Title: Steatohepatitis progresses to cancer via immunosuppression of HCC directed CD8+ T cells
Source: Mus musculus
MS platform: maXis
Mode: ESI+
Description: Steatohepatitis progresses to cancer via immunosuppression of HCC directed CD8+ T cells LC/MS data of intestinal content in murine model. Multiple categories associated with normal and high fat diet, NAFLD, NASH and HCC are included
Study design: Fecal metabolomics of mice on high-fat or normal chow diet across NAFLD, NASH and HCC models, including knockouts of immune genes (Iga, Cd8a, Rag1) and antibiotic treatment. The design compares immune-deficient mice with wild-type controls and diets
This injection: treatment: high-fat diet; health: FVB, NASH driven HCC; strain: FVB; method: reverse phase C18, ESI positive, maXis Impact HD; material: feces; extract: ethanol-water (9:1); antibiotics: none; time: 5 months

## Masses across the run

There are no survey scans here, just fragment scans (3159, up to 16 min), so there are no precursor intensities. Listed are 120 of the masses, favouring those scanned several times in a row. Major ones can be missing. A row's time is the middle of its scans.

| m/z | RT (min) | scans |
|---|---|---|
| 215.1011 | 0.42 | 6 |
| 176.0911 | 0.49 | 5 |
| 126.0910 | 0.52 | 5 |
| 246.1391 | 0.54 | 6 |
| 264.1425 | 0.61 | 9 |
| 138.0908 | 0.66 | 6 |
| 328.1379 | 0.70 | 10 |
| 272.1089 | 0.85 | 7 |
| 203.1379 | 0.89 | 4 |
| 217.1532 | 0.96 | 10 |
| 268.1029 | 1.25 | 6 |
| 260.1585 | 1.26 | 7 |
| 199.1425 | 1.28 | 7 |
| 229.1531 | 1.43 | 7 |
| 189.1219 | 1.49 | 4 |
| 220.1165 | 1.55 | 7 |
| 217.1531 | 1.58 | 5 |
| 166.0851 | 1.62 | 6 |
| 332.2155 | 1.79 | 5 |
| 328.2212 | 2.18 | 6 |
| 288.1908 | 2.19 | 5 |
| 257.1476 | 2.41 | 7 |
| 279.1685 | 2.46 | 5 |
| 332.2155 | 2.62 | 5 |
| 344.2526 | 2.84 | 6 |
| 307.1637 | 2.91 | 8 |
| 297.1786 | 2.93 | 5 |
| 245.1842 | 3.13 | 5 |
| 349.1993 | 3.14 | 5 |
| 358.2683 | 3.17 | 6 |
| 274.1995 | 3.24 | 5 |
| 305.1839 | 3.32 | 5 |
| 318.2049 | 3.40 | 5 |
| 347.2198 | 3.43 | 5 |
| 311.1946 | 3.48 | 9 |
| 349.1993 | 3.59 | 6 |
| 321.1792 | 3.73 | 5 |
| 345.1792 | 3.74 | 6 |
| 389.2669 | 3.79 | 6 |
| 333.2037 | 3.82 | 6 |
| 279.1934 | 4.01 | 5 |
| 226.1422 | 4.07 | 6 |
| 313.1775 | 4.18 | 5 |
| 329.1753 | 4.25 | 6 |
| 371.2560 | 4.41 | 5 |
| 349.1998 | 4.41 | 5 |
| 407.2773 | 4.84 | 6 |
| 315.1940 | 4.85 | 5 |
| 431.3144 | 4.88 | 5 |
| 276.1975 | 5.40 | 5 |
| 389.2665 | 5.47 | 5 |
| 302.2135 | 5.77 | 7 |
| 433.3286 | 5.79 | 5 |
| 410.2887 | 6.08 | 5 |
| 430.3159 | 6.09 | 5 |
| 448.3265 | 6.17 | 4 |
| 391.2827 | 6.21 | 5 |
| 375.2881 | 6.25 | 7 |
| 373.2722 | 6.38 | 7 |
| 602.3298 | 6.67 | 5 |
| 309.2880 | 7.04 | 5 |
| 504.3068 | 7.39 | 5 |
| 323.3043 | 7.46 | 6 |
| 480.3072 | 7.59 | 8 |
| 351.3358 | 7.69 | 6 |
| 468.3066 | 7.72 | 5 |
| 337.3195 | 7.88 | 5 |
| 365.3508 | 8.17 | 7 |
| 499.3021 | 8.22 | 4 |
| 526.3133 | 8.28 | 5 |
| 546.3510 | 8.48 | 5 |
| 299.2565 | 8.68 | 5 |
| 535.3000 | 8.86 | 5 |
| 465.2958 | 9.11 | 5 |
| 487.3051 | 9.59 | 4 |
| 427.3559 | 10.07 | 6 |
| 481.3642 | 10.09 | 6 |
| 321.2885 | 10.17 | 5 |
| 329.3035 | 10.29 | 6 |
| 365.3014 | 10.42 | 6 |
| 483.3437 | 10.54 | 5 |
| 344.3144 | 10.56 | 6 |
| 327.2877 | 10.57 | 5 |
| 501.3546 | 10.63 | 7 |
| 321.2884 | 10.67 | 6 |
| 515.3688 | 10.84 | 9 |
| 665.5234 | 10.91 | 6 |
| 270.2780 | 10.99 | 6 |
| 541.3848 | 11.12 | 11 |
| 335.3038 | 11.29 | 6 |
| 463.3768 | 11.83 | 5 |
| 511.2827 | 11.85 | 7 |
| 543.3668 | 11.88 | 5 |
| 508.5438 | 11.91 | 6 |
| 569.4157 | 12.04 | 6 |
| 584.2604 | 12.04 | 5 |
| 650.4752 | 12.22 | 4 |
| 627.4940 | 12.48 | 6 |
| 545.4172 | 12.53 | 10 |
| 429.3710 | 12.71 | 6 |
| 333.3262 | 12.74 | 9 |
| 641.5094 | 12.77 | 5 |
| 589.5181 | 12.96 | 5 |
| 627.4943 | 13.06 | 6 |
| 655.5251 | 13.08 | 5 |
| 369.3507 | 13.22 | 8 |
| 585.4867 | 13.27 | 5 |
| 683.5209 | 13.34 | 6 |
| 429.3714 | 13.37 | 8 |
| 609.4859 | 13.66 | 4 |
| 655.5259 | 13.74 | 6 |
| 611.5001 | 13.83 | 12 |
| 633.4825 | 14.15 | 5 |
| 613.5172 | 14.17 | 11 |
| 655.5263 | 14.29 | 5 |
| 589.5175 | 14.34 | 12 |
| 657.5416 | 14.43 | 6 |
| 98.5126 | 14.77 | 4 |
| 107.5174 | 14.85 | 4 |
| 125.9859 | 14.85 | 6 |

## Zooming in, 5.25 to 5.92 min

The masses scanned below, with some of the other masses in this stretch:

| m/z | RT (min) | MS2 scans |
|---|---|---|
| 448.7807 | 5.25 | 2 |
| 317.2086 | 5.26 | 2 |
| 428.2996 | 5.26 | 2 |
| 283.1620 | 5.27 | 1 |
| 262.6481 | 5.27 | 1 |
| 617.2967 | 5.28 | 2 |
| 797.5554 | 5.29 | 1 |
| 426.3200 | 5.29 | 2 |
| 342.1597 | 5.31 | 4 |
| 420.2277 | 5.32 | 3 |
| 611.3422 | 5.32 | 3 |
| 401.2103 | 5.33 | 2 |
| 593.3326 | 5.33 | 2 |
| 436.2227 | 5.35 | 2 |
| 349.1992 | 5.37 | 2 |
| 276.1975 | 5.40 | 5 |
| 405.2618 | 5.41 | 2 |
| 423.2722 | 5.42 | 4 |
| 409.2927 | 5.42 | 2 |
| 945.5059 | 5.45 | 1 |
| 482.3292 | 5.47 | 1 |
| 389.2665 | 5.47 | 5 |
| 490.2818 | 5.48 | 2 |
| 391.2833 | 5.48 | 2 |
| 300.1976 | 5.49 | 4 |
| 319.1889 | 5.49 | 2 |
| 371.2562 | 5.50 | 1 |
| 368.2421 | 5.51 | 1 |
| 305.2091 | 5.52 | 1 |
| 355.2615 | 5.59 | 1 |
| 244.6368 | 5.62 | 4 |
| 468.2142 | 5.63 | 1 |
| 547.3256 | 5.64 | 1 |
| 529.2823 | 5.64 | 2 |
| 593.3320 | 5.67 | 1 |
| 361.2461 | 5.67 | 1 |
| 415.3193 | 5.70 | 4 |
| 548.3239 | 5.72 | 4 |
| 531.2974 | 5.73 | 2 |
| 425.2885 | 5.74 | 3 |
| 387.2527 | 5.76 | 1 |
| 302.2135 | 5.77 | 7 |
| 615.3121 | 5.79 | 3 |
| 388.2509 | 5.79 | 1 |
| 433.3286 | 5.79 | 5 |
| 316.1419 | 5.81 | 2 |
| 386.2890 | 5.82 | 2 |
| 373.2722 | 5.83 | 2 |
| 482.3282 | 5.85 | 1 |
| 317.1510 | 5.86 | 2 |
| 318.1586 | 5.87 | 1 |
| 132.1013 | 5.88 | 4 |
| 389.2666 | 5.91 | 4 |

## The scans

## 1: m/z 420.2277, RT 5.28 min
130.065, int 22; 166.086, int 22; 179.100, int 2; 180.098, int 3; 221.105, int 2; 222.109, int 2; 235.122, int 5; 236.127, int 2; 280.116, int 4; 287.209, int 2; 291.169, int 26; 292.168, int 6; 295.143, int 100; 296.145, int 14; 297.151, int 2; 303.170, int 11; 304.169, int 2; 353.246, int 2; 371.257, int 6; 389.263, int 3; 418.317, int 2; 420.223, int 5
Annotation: Ion formula probably C25H30N3O3+.
Fragment ions:
- 420.223: C25H30N3O3+ (precursor)
- 303.170: C17H23N2O3+
- 295.143: C18H19N2O2+
- 292.168: C20H22NO+
- 291.169: C16H23N2O3+
- 235.122: C16H15N2+
- 166.086: C9H12NO2+
- 130.065: C9H8N+

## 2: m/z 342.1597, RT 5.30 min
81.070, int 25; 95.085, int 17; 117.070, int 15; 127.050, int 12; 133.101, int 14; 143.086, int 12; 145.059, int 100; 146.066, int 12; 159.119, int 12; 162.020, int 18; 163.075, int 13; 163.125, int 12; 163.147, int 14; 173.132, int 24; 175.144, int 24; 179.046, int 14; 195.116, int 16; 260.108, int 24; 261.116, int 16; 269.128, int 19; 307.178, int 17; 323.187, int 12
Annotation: Small ions: 173.132 C13H17+, 145.059 C5H9N2O3+, 143.086 C11H11+, 133.101 C10H13+, 117.070 C9H9+, 95.085 C7H11+, 81.070 C6H9+. Formula: undetermined. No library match.

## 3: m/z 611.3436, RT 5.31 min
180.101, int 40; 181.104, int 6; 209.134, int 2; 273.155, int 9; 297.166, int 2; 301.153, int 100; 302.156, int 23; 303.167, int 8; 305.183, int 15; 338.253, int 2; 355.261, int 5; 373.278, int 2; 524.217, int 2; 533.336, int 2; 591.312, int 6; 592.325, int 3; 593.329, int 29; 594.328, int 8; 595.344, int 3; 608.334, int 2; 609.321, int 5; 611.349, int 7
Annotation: Ion formula probably C33H47N4O7+. This scan alone may not settle the call.
Fragment ions:
- 593.329: C33H45N4O6+ loss of H2O
- 355.261: C24H35O2+
- 301.153: C17H21N2O3+
- 273.155: C11H21N4O4+
- 180.101: C10H14NO2+

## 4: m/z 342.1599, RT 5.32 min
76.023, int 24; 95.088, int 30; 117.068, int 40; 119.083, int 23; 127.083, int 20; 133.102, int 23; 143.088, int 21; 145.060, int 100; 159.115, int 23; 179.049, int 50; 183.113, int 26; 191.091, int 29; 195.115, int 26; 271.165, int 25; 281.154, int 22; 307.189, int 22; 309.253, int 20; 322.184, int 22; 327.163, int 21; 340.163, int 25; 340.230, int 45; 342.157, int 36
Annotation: Small ions: 145.060 C5H9N2O3+, 133.102 C10H13+. Formula: undetermined. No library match.

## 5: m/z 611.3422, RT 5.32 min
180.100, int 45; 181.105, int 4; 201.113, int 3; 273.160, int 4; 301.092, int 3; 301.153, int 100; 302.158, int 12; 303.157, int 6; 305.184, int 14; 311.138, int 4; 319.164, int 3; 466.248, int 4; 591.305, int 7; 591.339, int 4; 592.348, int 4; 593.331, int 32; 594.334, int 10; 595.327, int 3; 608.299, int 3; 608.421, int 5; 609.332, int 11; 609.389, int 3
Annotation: Losses from the precursor: H2O to 593.331. Tentative formulas, best first: C36H48N2NaO5+ 0.13. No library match.

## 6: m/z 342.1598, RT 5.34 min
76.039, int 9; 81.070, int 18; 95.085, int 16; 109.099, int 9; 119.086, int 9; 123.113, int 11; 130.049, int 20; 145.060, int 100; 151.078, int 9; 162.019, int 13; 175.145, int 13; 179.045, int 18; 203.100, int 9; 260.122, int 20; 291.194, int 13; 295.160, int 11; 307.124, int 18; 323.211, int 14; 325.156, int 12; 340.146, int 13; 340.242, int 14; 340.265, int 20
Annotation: Losses from the precursor: H2O + NH3 to 307.124. Small ions: 130.049 C5H8NO3+, 95.085 C7H11+, 81.070 C6H9+, 76.039 C2H6NO2+. Formula: undetermined. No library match.

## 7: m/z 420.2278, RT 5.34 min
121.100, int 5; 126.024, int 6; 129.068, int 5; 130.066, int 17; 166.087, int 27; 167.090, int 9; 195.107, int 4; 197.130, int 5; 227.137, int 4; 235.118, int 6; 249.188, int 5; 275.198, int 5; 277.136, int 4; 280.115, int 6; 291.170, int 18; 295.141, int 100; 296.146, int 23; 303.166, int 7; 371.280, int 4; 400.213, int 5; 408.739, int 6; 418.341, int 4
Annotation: Ion formula probably C25H30N3O3+. This scan alone may not settle the call.
Fragment ions:
- 295.141: C18H19N2O2+
- 291.170: C16H23N2O3+
- 227.137: C11H19N2O3+
- 197.130: C15H17+
- 166.087: C9H12NO2+
- 130.066: C9H8N+
- 121.100: C9H13+

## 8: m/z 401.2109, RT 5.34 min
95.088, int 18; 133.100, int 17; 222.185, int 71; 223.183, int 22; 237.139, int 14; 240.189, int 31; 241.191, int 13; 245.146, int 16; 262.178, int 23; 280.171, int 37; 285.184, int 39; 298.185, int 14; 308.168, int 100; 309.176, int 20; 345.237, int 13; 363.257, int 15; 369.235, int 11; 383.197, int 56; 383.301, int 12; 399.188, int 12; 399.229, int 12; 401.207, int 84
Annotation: Ion formula probably C19H33N2O5S+. This scan alone may not settle the call.
Fragment ions:
- 401.207: C19H33N2O5S+ (precursor)
- 383.197: C19H31N2O4S+ loss of H2O
- 369.235: C19H33N2O5+ loss of S
- 308.168: C17H26NO2S+ loss of C2H7NO3
- 280.171: C16H26NOS+
- 262.178: C16H24NO2+
- 237.139: C16H17N2+
- 222.185: C14H24NO+
- 133.100: C10H13+

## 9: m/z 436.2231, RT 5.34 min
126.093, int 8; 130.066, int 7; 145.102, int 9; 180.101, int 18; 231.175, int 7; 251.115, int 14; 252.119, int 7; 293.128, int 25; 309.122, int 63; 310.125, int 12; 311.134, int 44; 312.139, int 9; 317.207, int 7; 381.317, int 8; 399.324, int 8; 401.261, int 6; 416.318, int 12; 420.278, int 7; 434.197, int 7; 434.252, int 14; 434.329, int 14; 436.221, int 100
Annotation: Small ions: 145.102 C11H13+. Formula: undetermined. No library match.

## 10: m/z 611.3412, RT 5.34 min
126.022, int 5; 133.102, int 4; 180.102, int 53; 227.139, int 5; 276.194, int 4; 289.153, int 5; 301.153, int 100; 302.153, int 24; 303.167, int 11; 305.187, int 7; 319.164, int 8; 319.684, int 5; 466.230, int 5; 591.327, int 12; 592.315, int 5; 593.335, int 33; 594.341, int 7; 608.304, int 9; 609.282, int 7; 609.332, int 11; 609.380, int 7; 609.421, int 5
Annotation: Ion formula probably C33H47N4O7+. The call may need more than this one scan.
Fragment ions:
- 593.335: C33H45N4O6+ loss of H2O
- 466.230: C26H32N3O5+
- 319.164: C17H23N2O4+
- 302.153: C21H20NO+
- 301.153: C17H21N2O3+
- 289.153: C16H21N2O3+
- 276.194: C17H26NO2+
- 227.139: C11H19N2O3+
- 180.102: C10H14NO2+
- 133.102: C10H13+

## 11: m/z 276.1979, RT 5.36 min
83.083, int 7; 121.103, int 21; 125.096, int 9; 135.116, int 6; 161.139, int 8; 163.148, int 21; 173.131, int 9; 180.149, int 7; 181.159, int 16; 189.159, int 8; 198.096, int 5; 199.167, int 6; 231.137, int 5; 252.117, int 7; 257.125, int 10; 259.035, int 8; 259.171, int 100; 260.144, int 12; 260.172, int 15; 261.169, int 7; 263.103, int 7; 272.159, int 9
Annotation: Ion formula probably C14H30NO2S+. This scan alone may not settle the call.
Fragment ions:
- 259.171: C14H27O2S+ loss of NH3
- 181.159: C12H21O+
- 163.148: C12H19+
- 135.116: C10H15+
- 125.096: C8H13O+

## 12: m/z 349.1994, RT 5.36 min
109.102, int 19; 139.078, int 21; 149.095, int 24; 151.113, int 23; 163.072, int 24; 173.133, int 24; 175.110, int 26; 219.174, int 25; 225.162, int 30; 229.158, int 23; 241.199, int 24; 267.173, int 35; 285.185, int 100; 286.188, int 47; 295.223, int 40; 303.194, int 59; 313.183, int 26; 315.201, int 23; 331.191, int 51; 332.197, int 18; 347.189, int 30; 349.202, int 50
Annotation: C20H29O5+; most likely C20H28O5 as [M+H]+. No structure assigned.

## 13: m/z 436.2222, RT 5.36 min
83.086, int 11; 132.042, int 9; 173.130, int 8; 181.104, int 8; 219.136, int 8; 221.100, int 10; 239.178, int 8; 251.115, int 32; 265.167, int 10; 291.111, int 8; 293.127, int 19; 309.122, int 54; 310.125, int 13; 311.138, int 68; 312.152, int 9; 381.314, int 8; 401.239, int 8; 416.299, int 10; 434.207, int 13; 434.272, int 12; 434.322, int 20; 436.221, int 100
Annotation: Small ions: 83.086 C6H11+. Formula: undetermined. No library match.

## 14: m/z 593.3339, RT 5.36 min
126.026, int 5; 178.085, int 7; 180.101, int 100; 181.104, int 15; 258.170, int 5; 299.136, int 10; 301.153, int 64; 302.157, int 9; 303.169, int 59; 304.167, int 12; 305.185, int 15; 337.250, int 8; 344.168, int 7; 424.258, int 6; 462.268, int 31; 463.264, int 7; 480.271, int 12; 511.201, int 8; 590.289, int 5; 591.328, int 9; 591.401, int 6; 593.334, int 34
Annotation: Ion formula probably C33H45N4O6+. Class: Tetrapyrroles and derivatives.
Structure candidates for C33H44N4O6 [M+H]+, most likely first:
- Urobilinogen, CCC1=C(C)C(Cc2[nH]c(Cc3[nH]c(CC4NC(=O)C(C)=C4CC)c(C)c3CCC(=O)O)c(CCC(=O)O)c2C)NC1=O: 0.49
- something else: 0.51
Fragment ions:
- 593.334: C33H45N4O6+ (precursor)
- 480.271: C29H38NO5+
- 424.258: C25H34N3O3+
- 305.185: C17H25N2O3+
- 303.169: C17H23N2O3+
- 301.153: C17H21N2O3+
- 258.170: C13H24NO4+
- 180.101: C10H14NO2+
- 178.085: C10H12NO2+

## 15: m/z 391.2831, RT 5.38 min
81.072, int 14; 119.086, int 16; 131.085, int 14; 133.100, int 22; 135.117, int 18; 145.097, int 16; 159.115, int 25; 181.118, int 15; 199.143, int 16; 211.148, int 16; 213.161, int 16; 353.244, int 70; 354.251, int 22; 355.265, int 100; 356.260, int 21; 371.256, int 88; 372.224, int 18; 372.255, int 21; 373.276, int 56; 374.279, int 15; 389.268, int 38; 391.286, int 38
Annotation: The ion is C24H39O4+.

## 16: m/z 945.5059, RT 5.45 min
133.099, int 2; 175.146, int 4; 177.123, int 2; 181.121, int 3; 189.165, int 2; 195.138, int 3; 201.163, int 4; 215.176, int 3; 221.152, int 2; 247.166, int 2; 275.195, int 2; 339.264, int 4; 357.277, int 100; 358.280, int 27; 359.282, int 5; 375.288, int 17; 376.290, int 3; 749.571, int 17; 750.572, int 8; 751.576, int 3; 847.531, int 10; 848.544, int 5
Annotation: The ion is C48H81O14S2+. Class: Steroids and steroid derivatives.
Fragment ions:
- 847.531: C48H79O10S+ loss of H2O4S
- 749.571: C45H81O6S+
- 375.288: C24H39O3+
- 357.277: C24H37O2+
- 201.163: C15H21+

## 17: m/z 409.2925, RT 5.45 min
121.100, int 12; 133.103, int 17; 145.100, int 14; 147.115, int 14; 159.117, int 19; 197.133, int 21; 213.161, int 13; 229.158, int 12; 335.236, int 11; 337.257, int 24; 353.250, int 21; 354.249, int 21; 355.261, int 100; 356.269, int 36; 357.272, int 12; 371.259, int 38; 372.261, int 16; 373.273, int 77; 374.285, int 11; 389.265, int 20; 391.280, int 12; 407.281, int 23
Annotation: Likely Muricholic acid, CC(CCC(=O)O)C1CCC2C3C(O)C(O)C4CC(O)CCC4(C)C3CCC12C or a close isomer (C24H40O5, [M+H]+).
Structure candidates for C24H40O5 [M+H]+, most likely first:
- Muricholic acid, CC(CCC(=O)O)C1CCC2C3C(O)C(O)C4CC(O)CCC4(C)C3CCC12C: 0.17
- 3alpha,11beta,12beta-Trihydroxy-5beta-cholan-24-oic Acid, CC(CCC(=O)O)C1CCC2C3CCC4CC(O)CCC4(C)C3C(O)C(O)C12C: 0.04
- 3beta,5alpha,6beta-Trihydroxycholan-24-oic Acid, CC(CCC(=O)O)C1CCC2C3CC(O)C4(O)CC(O)CCC4(C)C3CCC12C: 0.03
- something else: 0.76
Fragment ions:
- 391.280: C24H39O4+ loss of H2O
- 373.273: C24H37O3+ loss of 2 H2O
- 355.261: C24H35O2+ loss of 3 H2O
- 197.133: C15H17+
- 159.117: C12H15+
- 147.115: C11H15+
- 145.100: C11H13+
- 121.100: C9H13+

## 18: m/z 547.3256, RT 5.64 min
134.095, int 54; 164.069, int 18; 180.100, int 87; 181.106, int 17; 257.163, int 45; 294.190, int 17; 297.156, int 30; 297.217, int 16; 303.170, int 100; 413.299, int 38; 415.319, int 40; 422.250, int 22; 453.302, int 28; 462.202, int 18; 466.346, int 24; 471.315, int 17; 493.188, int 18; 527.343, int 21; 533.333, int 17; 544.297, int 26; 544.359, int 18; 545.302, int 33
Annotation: Formula: undetermined. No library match.

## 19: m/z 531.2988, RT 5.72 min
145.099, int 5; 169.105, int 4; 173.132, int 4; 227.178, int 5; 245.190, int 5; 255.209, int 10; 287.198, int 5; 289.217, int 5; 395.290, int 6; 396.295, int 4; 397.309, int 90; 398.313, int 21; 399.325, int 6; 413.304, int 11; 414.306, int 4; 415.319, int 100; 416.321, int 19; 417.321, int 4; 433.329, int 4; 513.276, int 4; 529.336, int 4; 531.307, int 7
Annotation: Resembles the [M+H]+ spectrum of CARP toxin (CC(CCCC(CO)COS(=O)(=O)O)C1CCC2C3C(O)CC4CC(O)CCC4(C)C3CC(O)C12C, m/z 533.3143); the precursor differs by -H2. So [M+H]+ of C27H46O8S. The scaffold is a hypothesis.
Fragment ions:
- 415.319: C24H47O3S+
- 399.325: C24H47O2S+
- 397.309: C24H45O2S+
- 287.198: C19H27O2+
- 255.209: C19H27+
- 245.190: C17H25O+
- 227.178: C17H23+
- 173.132: C13H17+
- 145.099: C11H13+

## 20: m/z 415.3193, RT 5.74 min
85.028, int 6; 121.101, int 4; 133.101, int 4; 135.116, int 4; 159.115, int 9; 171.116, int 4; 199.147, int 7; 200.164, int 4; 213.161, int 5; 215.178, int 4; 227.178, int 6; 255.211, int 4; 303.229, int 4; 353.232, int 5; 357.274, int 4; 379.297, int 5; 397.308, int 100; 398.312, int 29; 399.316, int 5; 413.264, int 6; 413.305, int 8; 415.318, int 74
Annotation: The ion is C27H43O3+. Class: Steroids and steroid derivatives.
Fragment ions:
- 415.318: C27H43O3+ (precursor)
- 397.308: C27H41O2+ loss of H2O
- 379.297: C27H39O+ loss of 2 H2O
- 303.229: C20H31O2+
- 227.178: C17H23+
- 213.161: C16H21+
- 199.147: C15H19+
- 171.116: C13H15+
- 85.028: C4H5O2+

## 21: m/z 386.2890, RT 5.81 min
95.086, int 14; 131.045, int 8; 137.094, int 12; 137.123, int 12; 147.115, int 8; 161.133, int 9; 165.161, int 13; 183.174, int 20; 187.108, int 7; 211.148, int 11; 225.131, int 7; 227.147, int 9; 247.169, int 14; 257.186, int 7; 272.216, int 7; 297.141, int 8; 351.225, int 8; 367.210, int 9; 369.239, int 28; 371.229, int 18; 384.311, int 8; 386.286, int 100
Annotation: Ion formula probably C21H40NO5+. This scan alone may not settle the call.

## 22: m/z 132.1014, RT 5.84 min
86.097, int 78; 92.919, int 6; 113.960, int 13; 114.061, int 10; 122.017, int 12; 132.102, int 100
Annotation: C6H14NO2+; most likely C6H13NO2 as [M+H]+. No structure assigned. Class: Carboxylic acids and derivatives.
Fragment ions:
- 132.102: C6H14NO2+ (precursor)
- 86.097: C5H12N+ loss of CH2O2

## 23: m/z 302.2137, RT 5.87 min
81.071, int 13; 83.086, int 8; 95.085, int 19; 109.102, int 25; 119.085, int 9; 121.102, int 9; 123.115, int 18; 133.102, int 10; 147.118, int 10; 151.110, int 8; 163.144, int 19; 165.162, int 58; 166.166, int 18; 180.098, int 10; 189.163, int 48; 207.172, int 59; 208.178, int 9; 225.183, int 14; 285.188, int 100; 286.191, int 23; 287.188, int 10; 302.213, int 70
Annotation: The ion is C16H32NO2S+.
Fragment ions:
- 302.213: C16H32NO2S+ (precursor)
- 285.188: C16H29O2S+ loss of NH3
- 225.183: C14H25O2+ loss of C2H7NS
- 207.172: C14H23O+
- 189.163: C14H21+
- 165.162: C12H21+
- 147.118: C8H19S+
- 123.115: C9H15+
- 119.085: C9H11+
- 109.102: C8H13+
- 95.085: C7H11+
- 83.086: C6H11+

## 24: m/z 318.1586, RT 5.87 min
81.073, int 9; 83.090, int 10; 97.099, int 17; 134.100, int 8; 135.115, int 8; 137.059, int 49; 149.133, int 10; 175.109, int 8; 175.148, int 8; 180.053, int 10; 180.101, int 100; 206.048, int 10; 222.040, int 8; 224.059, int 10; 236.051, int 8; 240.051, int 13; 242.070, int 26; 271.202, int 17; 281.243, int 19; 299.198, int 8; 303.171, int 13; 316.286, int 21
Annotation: Small ions: 149.133 C11H17+. Formula: undetermined. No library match.

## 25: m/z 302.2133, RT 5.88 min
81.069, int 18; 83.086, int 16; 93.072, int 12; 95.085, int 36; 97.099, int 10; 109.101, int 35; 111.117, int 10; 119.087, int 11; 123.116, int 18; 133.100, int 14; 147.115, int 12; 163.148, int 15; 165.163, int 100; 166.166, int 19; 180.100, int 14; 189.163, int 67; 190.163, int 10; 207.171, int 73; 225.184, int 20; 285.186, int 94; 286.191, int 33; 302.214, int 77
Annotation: The ion is C16H32NO2S+.
Fragment ions:
- 302.214: C16H32NO2S+ (precursor)
- 285.186: C16H29O2S+ loss of NH3
- 225.184: C14H25O2+ loss of C2H7NS
- 190.163: C10H24NS+
- 189.163: C14H21+
- 165.163: C12H21+
- 163.148: C12H19+
- 133.100: C10H13+
- 123.116: C9H15+
- 111.117: C8H15+
- 109.101: C8H13+
- 95.085: C7H11+
- 83.086: C6H11+
- 81.069: C6H9+

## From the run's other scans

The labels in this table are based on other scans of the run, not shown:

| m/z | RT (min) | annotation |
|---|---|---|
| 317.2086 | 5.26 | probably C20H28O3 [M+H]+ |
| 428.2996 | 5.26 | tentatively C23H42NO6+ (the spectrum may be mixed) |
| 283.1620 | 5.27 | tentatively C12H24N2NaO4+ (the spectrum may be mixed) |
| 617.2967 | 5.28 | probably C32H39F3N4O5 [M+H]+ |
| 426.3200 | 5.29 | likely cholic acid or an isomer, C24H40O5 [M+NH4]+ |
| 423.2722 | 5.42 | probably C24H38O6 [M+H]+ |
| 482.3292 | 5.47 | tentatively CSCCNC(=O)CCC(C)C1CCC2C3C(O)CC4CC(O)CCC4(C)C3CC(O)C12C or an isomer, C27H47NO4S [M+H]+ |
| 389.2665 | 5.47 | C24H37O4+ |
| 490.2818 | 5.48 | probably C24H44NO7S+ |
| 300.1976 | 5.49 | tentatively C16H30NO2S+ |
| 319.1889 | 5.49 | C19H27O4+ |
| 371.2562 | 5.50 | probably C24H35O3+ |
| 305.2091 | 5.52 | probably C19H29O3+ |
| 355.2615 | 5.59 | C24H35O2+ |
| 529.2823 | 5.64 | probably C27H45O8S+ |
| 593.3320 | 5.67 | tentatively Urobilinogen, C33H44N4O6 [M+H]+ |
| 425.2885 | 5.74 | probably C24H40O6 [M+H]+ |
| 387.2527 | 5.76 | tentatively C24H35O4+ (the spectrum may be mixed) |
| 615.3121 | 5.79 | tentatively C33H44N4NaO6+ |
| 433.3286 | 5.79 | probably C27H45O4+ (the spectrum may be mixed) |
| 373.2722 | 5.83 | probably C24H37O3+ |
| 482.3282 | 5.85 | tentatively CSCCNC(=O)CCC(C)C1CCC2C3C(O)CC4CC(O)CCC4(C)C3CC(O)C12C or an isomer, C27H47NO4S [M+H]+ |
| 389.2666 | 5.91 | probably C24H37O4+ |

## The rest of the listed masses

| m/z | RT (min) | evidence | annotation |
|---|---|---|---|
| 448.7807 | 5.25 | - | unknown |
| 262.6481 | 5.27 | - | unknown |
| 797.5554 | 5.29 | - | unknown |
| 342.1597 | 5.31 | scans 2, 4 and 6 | unknown |
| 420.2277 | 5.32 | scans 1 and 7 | tentatively C25H30N3O3+ |
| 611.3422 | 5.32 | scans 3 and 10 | tentatively C33H47N4O7+ |
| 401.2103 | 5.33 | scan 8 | tentatively C19H33N2O5S+ |
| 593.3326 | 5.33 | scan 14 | tentatively C33H45N4O6+ |
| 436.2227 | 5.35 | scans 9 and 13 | unknown |
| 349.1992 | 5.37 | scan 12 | probably C20H28O5 [M+H]+ |
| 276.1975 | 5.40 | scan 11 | tentatively C14H30NO2S+ |
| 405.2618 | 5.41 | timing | probably [M+H-H2O]+ of the molecule that gives 423.2722 (C24H38O6) |
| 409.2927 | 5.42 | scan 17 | likely Muricholic acid or an isomer, C24H40O5 [M+H]+ |
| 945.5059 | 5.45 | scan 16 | C48H81O14S2+ |
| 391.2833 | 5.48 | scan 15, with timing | probably [M+H-H2O]+ of the molecule that gives 409.2927 (likely Muricholic acid or an isomer) |
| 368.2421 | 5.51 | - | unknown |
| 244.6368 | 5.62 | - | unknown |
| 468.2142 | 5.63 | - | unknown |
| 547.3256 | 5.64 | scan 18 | unknown |
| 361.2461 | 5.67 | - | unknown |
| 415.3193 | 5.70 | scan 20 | C27H43O3+ |
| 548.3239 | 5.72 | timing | probably [M+NH4]+ of the molecule that gives 531.2974 (C27H46O8S) |
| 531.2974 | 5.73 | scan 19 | probably C27H46O8S [M+H]+ |
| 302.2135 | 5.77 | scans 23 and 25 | C16H32NO2S+ |
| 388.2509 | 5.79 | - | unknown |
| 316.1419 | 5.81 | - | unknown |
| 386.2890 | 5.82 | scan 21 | tentatively C21H40NO5+ |
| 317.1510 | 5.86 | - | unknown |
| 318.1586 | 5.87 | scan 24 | unknown |
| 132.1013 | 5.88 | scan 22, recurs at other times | probably C6H13NO2 [M+H]+ (perhaps background, or a peak's tail) |

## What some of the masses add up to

- At 5.42 min, 2 masses probably come from one molecule, C24H38O6: 423.2722 [M+H]+ and 405.2618 [M+H-H2O]+.
- At 5.42 min, 2 masses probably come from one molecule, likely Muricholic acid or an isomer (C24H40O5): 409.2927 [M+H]+ and 391.2833 [M+H-H2O]+.
- At 5.73 min, 2 masses probably come from one molecule, C27H46O8S: 531.2974 [M+H]+ and 548.3239 [M+NH4]+.